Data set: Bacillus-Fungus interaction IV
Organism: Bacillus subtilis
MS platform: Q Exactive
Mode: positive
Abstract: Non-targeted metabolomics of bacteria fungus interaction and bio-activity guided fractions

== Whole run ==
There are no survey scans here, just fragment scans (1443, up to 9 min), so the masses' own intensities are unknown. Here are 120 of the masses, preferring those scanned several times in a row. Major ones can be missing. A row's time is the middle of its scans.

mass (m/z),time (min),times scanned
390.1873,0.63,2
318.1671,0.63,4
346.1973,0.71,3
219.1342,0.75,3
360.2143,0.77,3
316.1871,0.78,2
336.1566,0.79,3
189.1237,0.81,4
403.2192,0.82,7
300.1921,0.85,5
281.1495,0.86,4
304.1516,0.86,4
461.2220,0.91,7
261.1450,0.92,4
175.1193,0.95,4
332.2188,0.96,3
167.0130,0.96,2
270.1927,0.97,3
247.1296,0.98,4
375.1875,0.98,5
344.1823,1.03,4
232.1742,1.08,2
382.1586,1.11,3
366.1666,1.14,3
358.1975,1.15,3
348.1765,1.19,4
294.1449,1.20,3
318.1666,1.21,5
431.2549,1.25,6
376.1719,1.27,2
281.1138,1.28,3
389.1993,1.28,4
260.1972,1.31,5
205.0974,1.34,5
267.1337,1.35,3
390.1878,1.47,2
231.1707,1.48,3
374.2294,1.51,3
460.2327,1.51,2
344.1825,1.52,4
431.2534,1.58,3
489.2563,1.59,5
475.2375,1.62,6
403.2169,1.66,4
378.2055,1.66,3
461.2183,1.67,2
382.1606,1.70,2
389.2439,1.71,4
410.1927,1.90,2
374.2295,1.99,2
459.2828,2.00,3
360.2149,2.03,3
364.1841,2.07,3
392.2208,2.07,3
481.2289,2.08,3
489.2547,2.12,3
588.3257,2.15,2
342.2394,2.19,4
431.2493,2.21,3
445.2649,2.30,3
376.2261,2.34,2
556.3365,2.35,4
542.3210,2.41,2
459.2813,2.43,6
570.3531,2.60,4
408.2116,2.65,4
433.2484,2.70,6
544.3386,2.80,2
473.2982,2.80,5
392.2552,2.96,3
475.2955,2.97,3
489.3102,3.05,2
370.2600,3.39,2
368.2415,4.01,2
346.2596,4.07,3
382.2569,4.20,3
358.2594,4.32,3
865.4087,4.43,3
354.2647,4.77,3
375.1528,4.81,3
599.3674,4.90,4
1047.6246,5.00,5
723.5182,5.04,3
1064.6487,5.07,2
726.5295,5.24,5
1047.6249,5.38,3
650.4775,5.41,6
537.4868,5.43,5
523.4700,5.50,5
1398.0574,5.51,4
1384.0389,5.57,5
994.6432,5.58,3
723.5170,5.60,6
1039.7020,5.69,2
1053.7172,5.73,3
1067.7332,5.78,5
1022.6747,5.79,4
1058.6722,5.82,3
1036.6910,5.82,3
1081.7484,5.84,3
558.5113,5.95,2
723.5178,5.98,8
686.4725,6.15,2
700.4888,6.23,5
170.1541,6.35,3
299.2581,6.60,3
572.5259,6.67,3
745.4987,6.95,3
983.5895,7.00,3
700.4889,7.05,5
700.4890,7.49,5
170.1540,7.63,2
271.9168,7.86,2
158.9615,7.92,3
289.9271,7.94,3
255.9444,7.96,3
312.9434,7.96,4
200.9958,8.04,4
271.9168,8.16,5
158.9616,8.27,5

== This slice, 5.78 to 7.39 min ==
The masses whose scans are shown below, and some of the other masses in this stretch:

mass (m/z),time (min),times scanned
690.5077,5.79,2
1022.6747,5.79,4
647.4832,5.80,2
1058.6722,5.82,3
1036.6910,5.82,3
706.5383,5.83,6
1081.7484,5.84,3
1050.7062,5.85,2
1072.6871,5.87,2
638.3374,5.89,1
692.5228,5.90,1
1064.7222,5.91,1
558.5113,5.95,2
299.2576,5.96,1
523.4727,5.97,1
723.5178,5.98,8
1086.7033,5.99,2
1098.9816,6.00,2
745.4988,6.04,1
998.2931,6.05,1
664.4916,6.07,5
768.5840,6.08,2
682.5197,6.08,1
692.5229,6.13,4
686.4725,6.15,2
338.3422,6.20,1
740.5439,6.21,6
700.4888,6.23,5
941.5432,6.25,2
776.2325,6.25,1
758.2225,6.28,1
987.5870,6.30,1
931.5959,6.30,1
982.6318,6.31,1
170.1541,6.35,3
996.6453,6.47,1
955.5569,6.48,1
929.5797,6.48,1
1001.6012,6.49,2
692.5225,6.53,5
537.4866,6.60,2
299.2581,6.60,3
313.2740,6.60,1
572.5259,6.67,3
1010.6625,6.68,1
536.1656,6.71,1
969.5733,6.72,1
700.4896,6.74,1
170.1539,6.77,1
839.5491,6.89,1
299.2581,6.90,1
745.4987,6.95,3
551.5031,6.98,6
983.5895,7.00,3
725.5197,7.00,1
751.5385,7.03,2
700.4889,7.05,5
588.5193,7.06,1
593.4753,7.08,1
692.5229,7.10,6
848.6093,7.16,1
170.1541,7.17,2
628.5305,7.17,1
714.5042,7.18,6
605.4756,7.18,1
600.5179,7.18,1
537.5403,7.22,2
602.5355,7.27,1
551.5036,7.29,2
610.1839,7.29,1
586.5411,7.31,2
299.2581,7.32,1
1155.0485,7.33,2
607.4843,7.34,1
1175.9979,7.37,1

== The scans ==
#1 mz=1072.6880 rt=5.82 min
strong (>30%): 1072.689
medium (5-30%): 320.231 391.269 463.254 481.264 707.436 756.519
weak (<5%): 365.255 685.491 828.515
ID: [M+Na]+ of C54H95N7O13: Surfactin D, CC(C)CCCCCCCCCCC1CC(=O)NC(CCC(=O)O)C(=O)NC(CC(C)C)C(=O)NC(CC(C)C)C(=O)NC(C(C)C)C(=O)NC(CC(=O)O)C(=O)NC(CC(C)C)C(=O)NC(CC(C)C)C(=O)O1, or an isomer much like it. Estimated probability 0.93.
Possible structures for C54H95N7O13 [M+Na]+ (probability): Surfactin D, CC(C)CCCCCCCCCCC1CC(=O)NC(CCC(=O)O)C(=O)NC(CC(C)C)C(=O)NC(CC(C)C)C(=O)NC(C(C)C)C(=O)NC(CC(=O)O)C(=O)NC(CC(C)C)C(=O)NC(CC(C)C)C(=O)O1 (0.35); CCC(C)CCCCCCCCC1CC(=O)NC(CCC(=O)OC)C(=O)NC(CC(C)C)C(=O)NC(CC(C)C)C(=O)NC(C(C)C)C(=O)NC(CC(=O)O)C(=O)NC(CC(C)C)C(=O)NC(CC(C)C)C(=O)O1 (0.09); CCCC1NC(=O)C(CCC(=O)O)NC(=O)CC(CCCCCCCCCCCC(C)C)OC(=O)C(C(C)C)NC(=O)C(CC(C)C)NC(=O)C(CC(=O)O)NC(=O)C(CC(C)C)NC(=O)C(CC(C)C)NC1=O (0.07); CCC(C)C1NC(=O)C(CC(C)C)NC(=O)C(CC(=O)O)NC(=O)C(C(C)C)NC(=O)C(CC(C)C)NC(=O)C(CC(C)C)NC(=O)C(CCC(=O)O)NC(=O)CC(CCCCCCCCCCC(C)C)OC1=O (in silico) (0.04); CCC(C)CCCCCCCCC1CC(=O)NC(CCC(=O)OC)C(=O)NC(CC(C)C)C(=O)NC(CC(C)C)C(=O)NC(C(C)C)C(=O)NC(CC(=O)O)C(=O)NC(CC(C)C)C(=O)NC(C(C)CC)C(=O)O1 (0.04); not listed (0.41)
Fragment ions: 1072.689 C54H95N7NaO13+ precursor; 828.515 C44H70N5O10+

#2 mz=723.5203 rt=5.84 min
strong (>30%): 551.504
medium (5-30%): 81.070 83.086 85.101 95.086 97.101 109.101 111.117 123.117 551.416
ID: C38H76O10P+; most likely C38H75O10P as [M+H]+. No structure assigned. Estimated probability 0.98. Likely class: Glycerophospholipids.
Fragment ions: 551.504 C35H67O4+; 123.117 C9H15+; 111.117 C8H15+; 109.101 C8H13+; 97.101 C7H13+; 95.086 C7H11+; 85.101 C6H13+; 83.086 C6H11+; 81.070 C6H9+

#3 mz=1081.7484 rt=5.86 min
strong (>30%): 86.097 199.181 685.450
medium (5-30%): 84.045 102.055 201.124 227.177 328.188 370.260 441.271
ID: C55H101N8O13+; most likely C55H97N7O13 as [M+NH4]+. No structure assigned. Estimated probability 0.93.
Fragment ions: 201.124 C9H17N2O3+; 199.181 C11H23N2O+; 102.055 C4H8NO2+; 86.097 C5H12N+; 84.045 C4H6NO+

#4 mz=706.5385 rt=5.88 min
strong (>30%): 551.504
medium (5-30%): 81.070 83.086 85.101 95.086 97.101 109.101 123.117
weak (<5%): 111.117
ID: The ion is C38H77NO8P+. Estimated probability 1.00. Likely class: Glycerophospholipids.
Fragment ions: 551.504 C35H67O4+; 123.117 C9H15+; 111.117 C8H15+; 109.101 C8H13+; 97.101 C7H13+; 95.086 C7H11+; 85.101 C6H13+; 83.086 C6H11+; 81.070 C6H9+

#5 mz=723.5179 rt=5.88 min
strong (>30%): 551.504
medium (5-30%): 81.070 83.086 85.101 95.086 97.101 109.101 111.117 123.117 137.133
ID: C38H76O10P+; most likely C38H75O10P as [M+H]+. No structure assigned. Estimated probability 0.98.
Fragment ions: 551.504 C35H67O4+; 137.133 C10H17+; 123.117 C9H15+; 111.117 C8H15+; 109.101 C8H13+; 97.101 C7H13+; 95.086 C7H11+; 85.101 C6H13+; 83.086 C6H11+; 81.070 C6H9+

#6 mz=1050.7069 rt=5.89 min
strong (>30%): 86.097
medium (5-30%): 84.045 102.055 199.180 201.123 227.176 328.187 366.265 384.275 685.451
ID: Comes out with scan 1, and the two masses fit one molecule, C54H95N7O13, as [M+Na]+ there and [M+H]+ here. That would make the ion C54H96N7O13+.
Possible structures for C54H95N7O13 [M+H]+ (probability): CC(C)CCCCCCCCCC1CC(=O)NC(CCC(=O)O)C(=O)NC(CC(C)C)C(=O)NC(CC(C)C)C(=O)NC(CC(C)C)C(=O)NC(CC(=O)O)C(=O)NC(CC(C)C)C(=O)NC(CC(C)C)C(=O)O1 (in silico) (0.19); [Ile4,7]Surfactin, CCCCCCCCCCCCC1CC(=O)NC(CCC(=O)O)C(=O)NC(CC(C)C)C(=O)NC(CC(C)C)C(=O)NC(C(C)CC)C(=O)NC(CC(=O)O)C(=O)NC(CC(C)C)C(=O)NC(C(C)CC)C(=O)O1 (0.03); not listed (0.78)
Fragment ions: 227.176 C12H23N2O2+; 201.123 C9H17N2O3+; 199.180 C11H23N2O+; 102.055 C4H8NO2+; 86.097 C5H12N+; 84.045 C4H6NO+

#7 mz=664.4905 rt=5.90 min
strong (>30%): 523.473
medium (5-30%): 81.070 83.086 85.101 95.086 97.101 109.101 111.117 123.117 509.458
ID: Level 3: PE 30:0 | C35H70NO8P | [M+H]+. Only the total of carbons and double bonds is known.
Fragment ions: 523.473 C33H63O4+; 509.458 C32H61O4+; 123.117 C9H15+; 111.117 C8H15+; 109.101 C8H13+; 97.101 C7H13+; 95.086 C7H11+; 85.101 C6H13+; 83.086 C6H11+; 81.070 C6H9+

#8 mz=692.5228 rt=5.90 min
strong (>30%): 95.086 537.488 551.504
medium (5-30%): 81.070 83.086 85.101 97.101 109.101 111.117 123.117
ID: PE 32:0, C37H74NO8P, [M+H]+; phosphatidylethanolamine by its class-specific fragments. Sum composition; the individual chains are not resolved.
Fragment ions: 551.504 C35H67O4+; 537.488 C34H65O4+; 123.117 C9H15+; 111.117 C8H15+; 109.101 C8H13+; 97.101 C7H13+; 95.086 C7H11+; 85.101 C6H13+; 83.086 C6H11+; 81.070 C6H9+

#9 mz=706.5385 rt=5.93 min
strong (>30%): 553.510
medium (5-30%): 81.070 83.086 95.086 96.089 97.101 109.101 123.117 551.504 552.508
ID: The ion is C38H77NO8P+. Estimated probability 0.94.
Fragment ions: 551.504 C35H67O4+; 123.117 C9H15+; 109.101 C8H13+; 97.101 C7H13+; 95.086 C7H11+; 83.086 C6H11+; 81.070 C6H9+

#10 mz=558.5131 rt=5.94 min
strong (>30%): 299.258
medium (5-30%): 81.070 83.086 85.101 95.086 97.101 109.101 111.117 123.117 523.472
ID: Tentative composition C33H68NO5+.
Fragment ions: 523.472 C33H63O4+ (loss of H2O + NH3); 299.258 C18H35O3+; 123.117 C9H15+; 111.117 C8H15+; 109.101 C8H13+; 97.101 C7H13+; 95.086 C7H11+; 85.101 C6H13+; 83.086 C6H11+; 81.070 C6H9+

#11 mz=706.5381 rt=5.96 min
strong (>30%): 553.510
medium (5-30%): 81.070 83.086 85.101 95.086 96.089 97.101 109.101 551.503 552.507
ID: The ion is C38H77NO8P+. Estimated probability 0.94.
Fragment ions: 551.503 C35H67O4+; 109.101 C8H13+; 97.101 C7H13+; 95.086 C7H11+; 85.101 C6H13+; 83.086 C6H11+; 81.070 C6H9+

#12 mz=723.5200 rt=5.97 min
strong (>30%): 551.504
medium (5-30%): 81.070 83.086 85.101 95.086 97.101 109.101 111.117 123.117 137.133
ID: C38H76O10P+; most likely C38H75O10P as [M+H]+. No structure assigned. Estimated probability 0.98.
Fragment ions: 551.504 C35H67O4+; 137.133 C10H17+; 123.117 C9H15+; 111.117 C8H15+; 109.101 C8H13+; 97.101 C7H13+; 95.086 C7H11+; 85.101 C6H13+; 83.086 C6H11+; 81.070 C6H9+

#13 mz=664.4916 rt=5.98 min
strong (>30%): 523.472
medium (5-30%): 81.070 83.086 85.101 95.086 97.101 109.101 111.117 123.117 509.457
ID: phosphatidylethanolamine; PE 30:0; C35H70NO8P; [M+H]+.
Fragment ions: 523.472 C33H63O4+; 509.457 C32H61O4+; 123.117 C9H15+; 111.117 C8H15+; 109.101 C8H13+; 97.101 C7H13+; 95.086 C7H11+; 85.101 C6H13+; 83.086 C6H11+; 81.070 C6H9+

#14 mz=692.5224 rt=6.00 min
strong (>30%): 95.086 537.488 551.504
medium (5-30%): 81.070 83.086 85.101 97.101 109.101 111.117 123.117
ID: [M+H]+ of PE 32:0, C37H74NO8P (rule-based lipid annotation). Only the total of carbons and double bonds is known.
Fragment ions: 551.504 C35H67O4+; 537.488 C34H65O4+; 123.117 C9H15+; 111.117 C8H15+; 109.101 C8H13+; 97.101 C7H13+; 95.086 C7H11+; 85.101 C6H13+; 83.086 C6H11+; 81.070 C6H9+

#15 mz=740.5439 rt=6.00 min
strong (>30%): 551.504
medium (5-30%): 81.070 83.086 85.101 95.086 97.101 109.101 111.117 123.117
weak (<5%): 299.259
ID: Lipid: PG 32:0 (C38H75O10P, [M+NH4]+). Sum composition; the individual chains are not resolved.
Fragment ions: 551.504 C35H67O4+; 299.259 C18H35O3+; 123.117 C9H15+; 111.117 C8H15+; 109.101 C8H13+; 97.101 C7H13+; 95.086 C7H11+; 85.101 C6H13+; 83.086 C6H11+; 81.070 C6H9+

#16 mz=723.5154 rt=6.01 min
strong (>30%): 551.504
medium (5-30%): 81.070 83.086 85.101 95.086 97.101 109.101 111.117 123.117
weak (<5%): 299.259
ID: C38H76O10P+; most likely C38H75O10P as [M+H]+. No structure assigned. Estimated probability 0.98.
Fragment ions: 551.504 C35H67O4+; 299.259 C18H35O3+; 123.117 C9H15+; 111.117 C8H15+; 109.101 C8H13+; 97.101 C7H13+; 95.086 C7H11+; 85.101 C6H13+; 83.086 C6H11+; 81.070 C6H9+

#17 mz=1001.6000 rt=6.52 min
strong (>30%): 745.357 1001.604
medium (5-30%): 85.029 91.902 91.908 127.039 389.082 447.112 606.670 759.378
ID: Small ions: 127.039 C6H7O3+, 85.029 C4H5O2+. No confident formula. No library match.

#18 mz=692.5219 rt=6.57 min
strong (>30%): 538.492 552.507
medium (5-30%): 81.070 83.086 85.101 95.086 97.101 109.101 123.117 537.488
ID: The ion is C37H75NO8P+.

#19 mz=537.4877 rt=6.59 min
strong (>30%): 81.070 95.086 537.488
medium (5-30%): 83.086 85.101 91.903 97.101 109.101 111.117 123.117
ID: Tentative formulas, best first: C34H65O4+ 0.87. Assuming C34H65O4+: assigned ions: 123.117 C9H15+, 111.117 C8H15+, 109.101 C8H13+, 97.101 C7H13+, 95.086 C7H11+, 85.101 C6H13+, 83.086 C6H11+, 81.070 C6H9+. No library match.

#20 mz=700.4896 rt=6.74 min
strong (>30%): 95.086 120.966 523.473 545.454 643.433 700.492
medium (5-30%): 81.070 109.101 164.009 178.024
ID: The ion is C36H72NNaO8P+. Estimated probability 0.97.
Fragment ions: 700.492 C36H72NNaO8P+ precursor; 643.433 C33H65NaO8P+ (loss of C3H7N); 545.454 C33H62NaO4+; 523.473 C33H63O4+; 178.024 C3H10NNaO4P+; 164.009 C2H8NNaO4P+; 109.101 C8H13+; 95.086 C7H11+; 81.070 C6H9+

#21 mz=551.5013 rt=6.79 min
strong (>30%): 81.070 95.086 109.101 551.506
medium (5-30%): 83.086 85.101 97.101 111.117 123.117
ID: Tentative composition C35H67O4+. Estimated probability 0.70.
Fragment ions: 551.506 C35H67O4+ precursor; 123.117 C9H15+; 111.117 C8H15+; 109.101 C8H13+; 97.101 C7H13+; 95.086 C7H11+; 85.101 C6H13+; 83.086 C6H11+; 81.070 C6H9+

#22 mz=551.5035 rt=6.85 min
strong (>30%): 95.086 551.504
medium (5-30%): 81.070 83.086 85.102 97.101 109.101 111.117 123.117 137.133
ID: Tentative composition C35H67O4+.
Fragment ions: 551.504 C35H67O4+ precursor; 137.133 C10H17+; 123.117 C9H15+; 111.117 C8H15+; 109.101 C8H13+; 97.101 C7H13+; 95.086 C7H11+; 85.102 C6H13+; 83.086 C6H11+; 81.070 C6H9+

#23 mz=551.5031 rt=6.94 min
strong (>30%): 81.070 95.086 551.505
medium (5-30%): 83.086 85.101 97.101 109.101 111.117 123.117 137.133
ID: Tentative composition C35H67O4+. Estimated probability 0.70. Likely class: Glycerolipids.
Fragment ions: 551.505 C35H67O4+ precursor; 137.133 C10H17+; 123.117 C9H15+; 111.117 C8H15+; 109.101 C8H13+; 97.101 C7H13+; 95.086 C7H11+; 85.101 C6H13+; 83.086 C6H11+; 81.070 C6H9+

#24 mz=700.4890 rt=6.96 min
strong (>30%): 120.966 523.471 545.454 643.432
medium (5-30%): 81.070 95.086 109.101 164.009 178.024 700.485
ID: C36H72NNaO8P+; most likely C36H72NO8P as [M+Na]+. No structure assigned. Estimated probability 0.97. Likely class: Glycerophospholipids.
Fragment ions: 700.485 C36H72NNaO8P+ precursor; 643.432 C33H65NaO8P+ (loss of C3H7N); 545.454 C33H62NaO4+; 178.024 C3H10NNaO4P+; 164.009 C2H8NNaO4P+; 109.101 C8H13+; 95.086 C7H11+; 81.070 C6H9+

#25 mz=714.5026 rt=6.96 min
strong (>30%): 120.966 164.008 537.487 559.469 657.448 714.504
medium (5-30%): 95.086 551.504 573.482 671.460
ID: The ion is C37H74NNaO8P+. Estimated probability 0.97.
Fragment ions: 714.504 C37H74NNaO8P+ precursor; 657.448 C34H67NaO8P+ (loss of C3H7N); 559.469 C34H64NaO4+; 164.008 C2H8NNaO4P+; 95.086 C7H11+

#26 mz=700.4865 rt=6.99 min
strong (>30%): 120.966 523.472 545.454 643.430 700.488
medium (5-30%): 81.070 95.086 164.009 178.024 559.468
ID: C36H72NNaO8P+; most likely C36H72NO8P as [M+Na]+. No structure assigned. Estimated probability 0.97.
Fragment ions: 700.488 C36H72NNaO8P+ precursor; 643.430 C33H65NaO8P+ (loss of C3H7N); 545.454 C33H62NaO4+; 178.024 C3H10NNaO4P+; 164.009 C2H8NNaO4P+; 95.086 C7H11+; 81.070 C6H9+

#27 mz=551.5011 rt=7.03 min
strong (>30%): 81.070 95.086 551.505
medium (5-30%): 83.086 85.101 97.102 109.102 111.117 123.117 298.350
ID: Tentative composition C35H67O4+.
Fragment ions: 551.505 C35H67O4+ precursor; 123.117 C9H15+; 111.117 C8H15+; 109.102 C8H13+; 97.102 C7H13+; 95.086 C7H11+; 85.101 C6H13+; 83.086 C6H11+; 81.070 C6H9+

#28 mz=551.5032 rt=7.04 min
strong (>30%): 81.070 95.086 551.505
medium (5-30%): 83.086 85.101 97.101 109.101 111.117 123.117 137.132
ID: Tentative composition C35H67O4+.
Fragment ions: 551.505 C35H67O4+ precursor; 137.132 C10H17+; 123.117 C9H15+; 111.117 C8H15+; 109.101 C8H13+; 97.101 C7H13+; 95.086 C7H11+; 85.101 C6H13+; 83.086 C6H11+; 81.070 C6H9+

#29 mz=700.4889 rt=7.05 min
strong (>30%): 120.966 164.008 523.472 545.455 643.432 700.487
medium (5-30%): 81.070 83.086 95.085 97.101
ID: The ion is C36H72NNaO8P+. Estimated probability 0.97. Likely class: Glycerophospholipids.
Fragment ions: 700.487 C36H72NNaO8P+ precursor; 643.432 C33H65NaO8P+ (loss of C3H7N); 164.008 C2H8NNaO4P+; 97.101 C7H13+; 95.085 C7H11+; 83.086 C6H11+; 81.070 C6H9+

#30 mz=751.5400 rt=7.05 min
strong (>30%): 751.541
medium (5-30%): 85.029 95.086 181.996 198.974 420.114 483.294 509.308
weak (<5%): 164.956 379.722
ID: Small ions: 95.086 C7H11+, 85.029 C4H5O2+. No confident formula. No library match.

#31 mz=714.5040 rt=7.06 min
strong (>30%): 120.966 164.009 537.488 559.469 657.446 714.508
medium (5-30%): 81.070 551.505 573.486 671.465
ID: The ion is C37H74NNaO8P+. Estimated probability 0.97.
Fragment ions: 714.508 C37H74NNaO8P+ precursor; 671.465 C35H69NaO8P+ (loss of C2H5N); 657.446 C34H67NaO8P+ (loss of C3H7N); 573.486 C35H66NaO4+; 559.469 C34H64NaO4+; 551.505 C35H67O4+; 164.009 C2H8NNaO4P+; 81.070 C6H9+

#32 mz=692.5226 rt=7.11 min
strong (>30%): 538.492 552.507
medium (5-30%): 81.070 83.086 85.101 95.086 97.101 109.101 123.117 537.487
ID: The ion is C37H75NO8P+.

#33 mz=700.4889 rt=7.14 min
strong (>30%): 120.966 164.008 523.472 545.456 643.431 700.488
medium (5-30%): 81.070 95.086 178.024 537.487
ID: The ion is C36H72NNaO8P+. Estimated probability 0.97.
Fragment ions: 700.488 C36H72NNaO8P+ precursor; 643.431 C33H65NaO8P+ (loss of C3H7N); 178.024 C3H10NNaO4P+; 164.008 C2H8NNaO4P+; 95.086 C7H11+; 81.070 C6H9+

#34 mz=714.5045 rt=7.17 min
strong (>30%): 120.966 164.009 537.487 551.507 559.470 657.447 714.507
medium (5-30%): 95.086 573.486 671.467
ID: The ion is C37H74NNaO8P+. Estimated probability 0.97.
Fragment ions: 714.507 C37H74NNaO8P+ precursor; 657.447 C34H67NaO8P+ (loss of C3H7N); 573.486 C35H66NaO4+; 164.009 C2H8NNaO4P+; 95.086 C7H11+

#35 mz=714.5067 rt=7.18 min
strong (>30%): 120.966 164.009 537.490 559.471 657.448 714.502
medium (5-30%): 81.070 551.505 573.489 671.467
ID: The ion is C37H74NNaO8P+. Estimated probability 0.97.
Fragment ions: 714.502 C37H74NNaO8P+ precursor; 657.448 C34H67NaO8P+ (loss of C3H7N); 551.505 C35H67O4+; 537.490 C34H65O4+; 164.009 C2H8NNaO4P+; 81.070 C6H9+

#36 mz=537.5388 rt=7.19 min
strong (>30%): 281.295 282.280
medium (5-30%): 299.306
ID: [M+H]+ of C34H68N2O2; probably N-[2-(hexadecanoylamino)ethyl]hexadecanamide, CCCCCCCCCCCCCCCC(=O)NCCNC(=O)CCCCCCCCCCCCCCC or a near isomer. Estimated probability 0.73.
Fragment ions: 299.306 C18H39N2O+; 282.280 C18H36NO+; 281.295 C18H37N2+

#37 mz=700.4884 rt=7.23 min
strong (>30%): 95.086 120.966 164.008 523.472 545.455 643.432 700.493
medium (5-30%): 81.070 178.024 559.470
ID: The ion is C36H72NNaO8P+. Estimated probability 0.97. Likely class: Glycerophospholipids.
Fragment ions: 700.493 C36H72NNaO8P+ precursor; 643.432 C33H65NaO8P+ (loss of C3H7N); 559.470 C34H64NaO4+; 178.024 C3H10NNaO4P+; 164.008 C2H8NNaO4P+; 95.086 C7H11+; 81.070 C6H9+

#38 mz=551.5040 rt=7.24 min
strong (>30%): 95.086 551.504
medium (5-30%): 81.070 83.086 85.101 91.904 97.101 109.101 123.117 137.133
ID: Tentative composition C35H67O4+. Estimated probability 0.70.
Fragment ions: 551.504 C35H67O4+ precursor; 137.133 C10H17+; 123.117 C9H15+; 109.101 C8H13+; 97.101 C7H13+; 95.086 C7H11+; 85.101 C6H13+; 83.086 C6H11+; 81.070 C6H9+

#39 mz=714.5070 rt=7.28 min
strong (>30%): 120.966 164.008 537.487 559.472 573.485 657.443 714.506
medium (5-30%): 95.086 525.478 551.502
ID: The ion is C37H74NNaO8P+. Estimated probability 0.97.
Fragment ions: 714.506 C37H74NNaO8P+ precursor; 573.485 C35H66NaO4+; 164.008 C2H8NNaO4P+; 95.086 C7H11+

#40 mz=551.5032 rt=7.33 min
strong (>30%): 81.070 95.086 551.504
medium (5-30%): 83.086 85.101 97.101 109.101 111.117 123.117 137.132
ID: Tentative composition C35H67O4+. Estimated probability 0.70.
Fragment ions: 551.504 C35H67O4+ precursor; 137.132 C10H17+; 123.117 C9H15+; 111.117 C8H15+; 109.101 C8H13+; 97.101 C7H13+; 95.086 C7H11+; 85.101 C6H13+; 83.086 C6H11+; 81.070 C6H9+

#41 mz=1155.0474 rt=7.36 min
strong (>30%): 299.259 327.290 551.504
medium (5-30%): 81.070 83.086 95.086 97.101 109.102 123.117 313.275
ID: Tentative composition C70H140NO10+.
Fragment ions: 327.290 C20H39O3+; 313.275 C19H37O3+; 299.259 C18H35O3+; 123.117 C9H15+; 109.102 C8H13+; 97.101 C7H13+; 95.086 C7H11+; 83.086 C6H11+; 81.070 C6H9+

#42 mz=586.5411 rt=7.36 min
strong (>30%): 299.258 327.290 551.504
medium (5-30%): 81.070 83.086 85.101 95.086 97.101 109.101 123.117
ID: [M+NH4]+ of DG 15:0_17:0, C35H68O5 (rule-based lipid annotation). Branching and the place of the chain on the backbone are not determined.
Fragment ions: 551.504 C35H67O4+ (loss of H2O + NH3); 327.290 C20H39O3+; 299.258 C18H35O3+; 123.117 C9H15+; 109.101 C8H13+; 97.101 C7H13+; 95.086 C7H11+; 85.101 C6H13+; 83.086 C6H11+; 81.070 C6H9+

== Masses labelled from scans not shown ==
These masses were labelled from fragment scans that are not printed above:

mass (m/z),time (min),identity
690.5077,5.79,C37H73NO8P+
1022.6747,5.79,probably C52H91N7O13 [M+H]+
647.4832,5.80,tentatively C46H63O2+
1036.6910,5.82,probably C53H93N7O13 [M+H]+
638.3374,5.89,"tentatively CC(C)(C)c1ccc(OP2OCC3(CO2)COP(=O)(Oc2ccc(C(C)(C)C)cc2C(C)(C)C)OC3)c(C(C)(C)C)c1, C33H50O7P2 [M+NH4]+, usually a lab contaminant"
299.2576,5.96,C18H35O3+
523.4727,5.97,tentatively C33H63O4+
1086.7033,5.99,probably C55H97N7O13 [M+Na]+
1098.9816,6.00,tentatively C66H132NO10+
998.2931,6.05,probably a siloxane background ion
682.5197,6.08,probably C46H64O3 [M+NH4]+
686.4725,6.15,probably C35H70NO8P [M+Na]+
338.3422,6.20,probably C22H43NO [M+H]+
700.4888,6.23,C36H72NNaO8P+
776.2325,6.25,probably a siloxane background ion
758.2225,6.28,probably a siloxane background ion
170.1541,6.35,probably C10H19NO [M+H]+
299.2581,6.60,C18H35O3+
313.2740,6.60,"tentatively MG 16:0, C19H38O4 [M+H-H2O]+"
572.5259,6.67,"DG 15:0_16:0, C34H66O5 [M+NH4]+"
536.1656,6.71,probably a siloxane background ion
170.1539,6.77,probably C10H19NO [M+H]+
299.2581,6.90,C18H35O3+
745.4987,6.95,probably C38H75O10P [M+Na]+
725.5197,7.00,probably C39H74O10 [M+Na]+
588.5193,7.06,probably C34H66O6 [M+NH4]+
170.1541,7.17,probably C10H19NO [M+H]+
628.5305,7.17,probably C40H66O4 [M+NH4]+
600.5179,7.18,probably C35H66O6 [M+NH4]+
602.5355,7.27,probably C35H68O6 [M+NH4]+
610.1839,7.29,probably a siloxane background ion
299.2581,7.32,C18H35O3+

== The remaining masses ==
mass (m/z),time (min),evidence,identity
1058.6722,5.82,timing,probably [M+Na]+ of the molecule that gives 1036.6910 (C53H93N7O13)
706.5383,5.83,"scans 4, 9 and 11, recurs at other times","C38H77NO8P+ (perhaps background, or a peak's tail)"
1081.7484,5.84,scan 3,probably C55H97N7O13 [M+NH4]+
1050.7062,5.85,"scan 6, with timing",probably [M+H]+ of the molecule that gives 1072.6871 (Surfactin D or an isomer)
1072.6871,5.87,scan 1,"Surfactin D or an isomer, C54H95N7O13 [M+Na]+"
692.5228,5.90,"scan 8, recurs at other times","PE 32:0, C37H74NO8P [M+H]+ (perhaps background, or a peak's tail)"
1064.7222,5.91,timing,probably [M+H]+ of the molecule that gives 1081.7484 (C55H97N7O13)
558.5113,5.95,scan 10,tentatively C33H68NO5+
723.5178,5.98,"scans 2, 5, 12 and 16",probably C38H75O10P [M+H]+
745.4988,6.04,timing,probably [M+Na]+ of the molecule that gives 723.5178 (C38H75O10P)
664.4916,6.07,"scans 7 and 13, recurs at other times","PE 30:0, C35H70NO8P [M+H]+ (perhaps background, or a peak's tail)"
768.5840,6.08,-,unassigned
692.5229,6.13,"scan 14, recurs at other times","PE 32:0, C37H74NO8P [M+H]+ (perhaps background, or a peak's tail)"
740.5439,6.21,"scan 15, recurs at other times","PG 32:0 or its isomer BMP, C38H75O10P [M+NH4]+ (perhaps background, or a peak's tail)"
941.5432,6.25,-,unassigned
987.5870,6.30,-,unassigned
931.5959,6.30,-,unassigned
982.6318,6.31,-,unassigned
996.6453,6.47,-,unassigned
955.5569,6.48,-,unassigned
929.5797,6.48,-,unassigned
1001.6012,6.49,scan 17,unassigned
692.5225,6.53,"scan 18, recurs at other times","probably C37H75NO8P+ (perhaps background, or a peak's tail)"
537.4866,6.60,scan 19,unassigned
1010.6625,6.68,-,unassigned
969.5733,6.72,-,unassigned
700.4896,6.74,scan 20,C36H72NNaO8P+
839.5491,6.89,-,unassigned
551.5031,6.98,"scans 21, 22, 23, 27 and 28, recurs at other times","tentatively C35H67O4+ (perhaps background, or a peak's tail)"
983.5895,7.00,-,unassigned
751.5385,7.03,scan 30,unassigned
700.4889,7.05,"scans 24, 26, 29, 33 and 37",probably C36H72NO8P [M+Na]+
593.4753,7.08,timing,probably [M+Na]+ of the molecule that gives 588.5193 (C34H66O6)
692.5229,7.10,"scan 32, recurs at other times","probably C37H75NO8P+ (perhaps background, or a peak's tail)"
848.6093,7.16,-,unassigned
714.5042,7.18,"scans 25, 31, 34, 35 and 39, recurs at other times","C37H74NNaO8P+ (perhaps background, or a peak's tail)"
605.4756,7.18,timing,probably [M+Na]+ of the molecule that gives 600.5179 (C35H66O6)
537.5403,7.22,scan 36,"likely N-[2-(hexadecanoylamino)ethyl]hexadecanamide or an isomer, C34H68N2O2 [M+H]+, usually a lab contaminant"
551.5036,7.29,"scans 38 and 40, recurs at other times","tentatively C35H67O4+ (perhaps background, or a peak's tail)"
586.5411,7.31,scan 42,"DG 15:0_17:0, C35H68O5 [M+NH4]+"
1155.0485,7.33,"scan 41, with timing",probably [2M+NH4]+ of the molecule that gives 586.5411 (DG 15:0_17:0)
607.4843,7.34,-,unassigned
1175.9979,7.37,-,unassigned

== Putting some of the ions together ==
- At 5.82 min, 2 masses probably come from one molecule, C53H93N7O13: 1036.6910 [M+H]+ and 1058.6722 [M+Na]+.
- At 5.84 min, 2 masses probably come from one molecule, C55H97N7O13: 1081.7484 [M+NH4]+ and 1064.7222 [M+H]+.
- At 5.87 min, 2 masses probably come from one molecule, Surfactin D or an isomer (C54H95N7O13): 1072.6871 [M+Na]+ and 1050.7062 [M+H]+.
- At 5.98 min, 2 masses probably come from one molecule, C38H75O10P: 723.5178 [M+H]+ and 745.4988 [M+Na]+.
- At 7.06 min, 2 masses probably come from one molecule, C34H66O6: 588.5193 [M+NH4]+ and 593.4753 [M+Na]+.
- At 7.18 min, 2 masses probably come from one molecule, C35H66O6: 600.5179 [M+NH4]+ and 605.4756 [M+Na]+.
- At 7.31 min, 2 masses probably come from one molecule, DG 15:0_17:0 (C35H68O5): 586.5411 [M+NH4]+ and 1155.0485 [2M+NH4]+.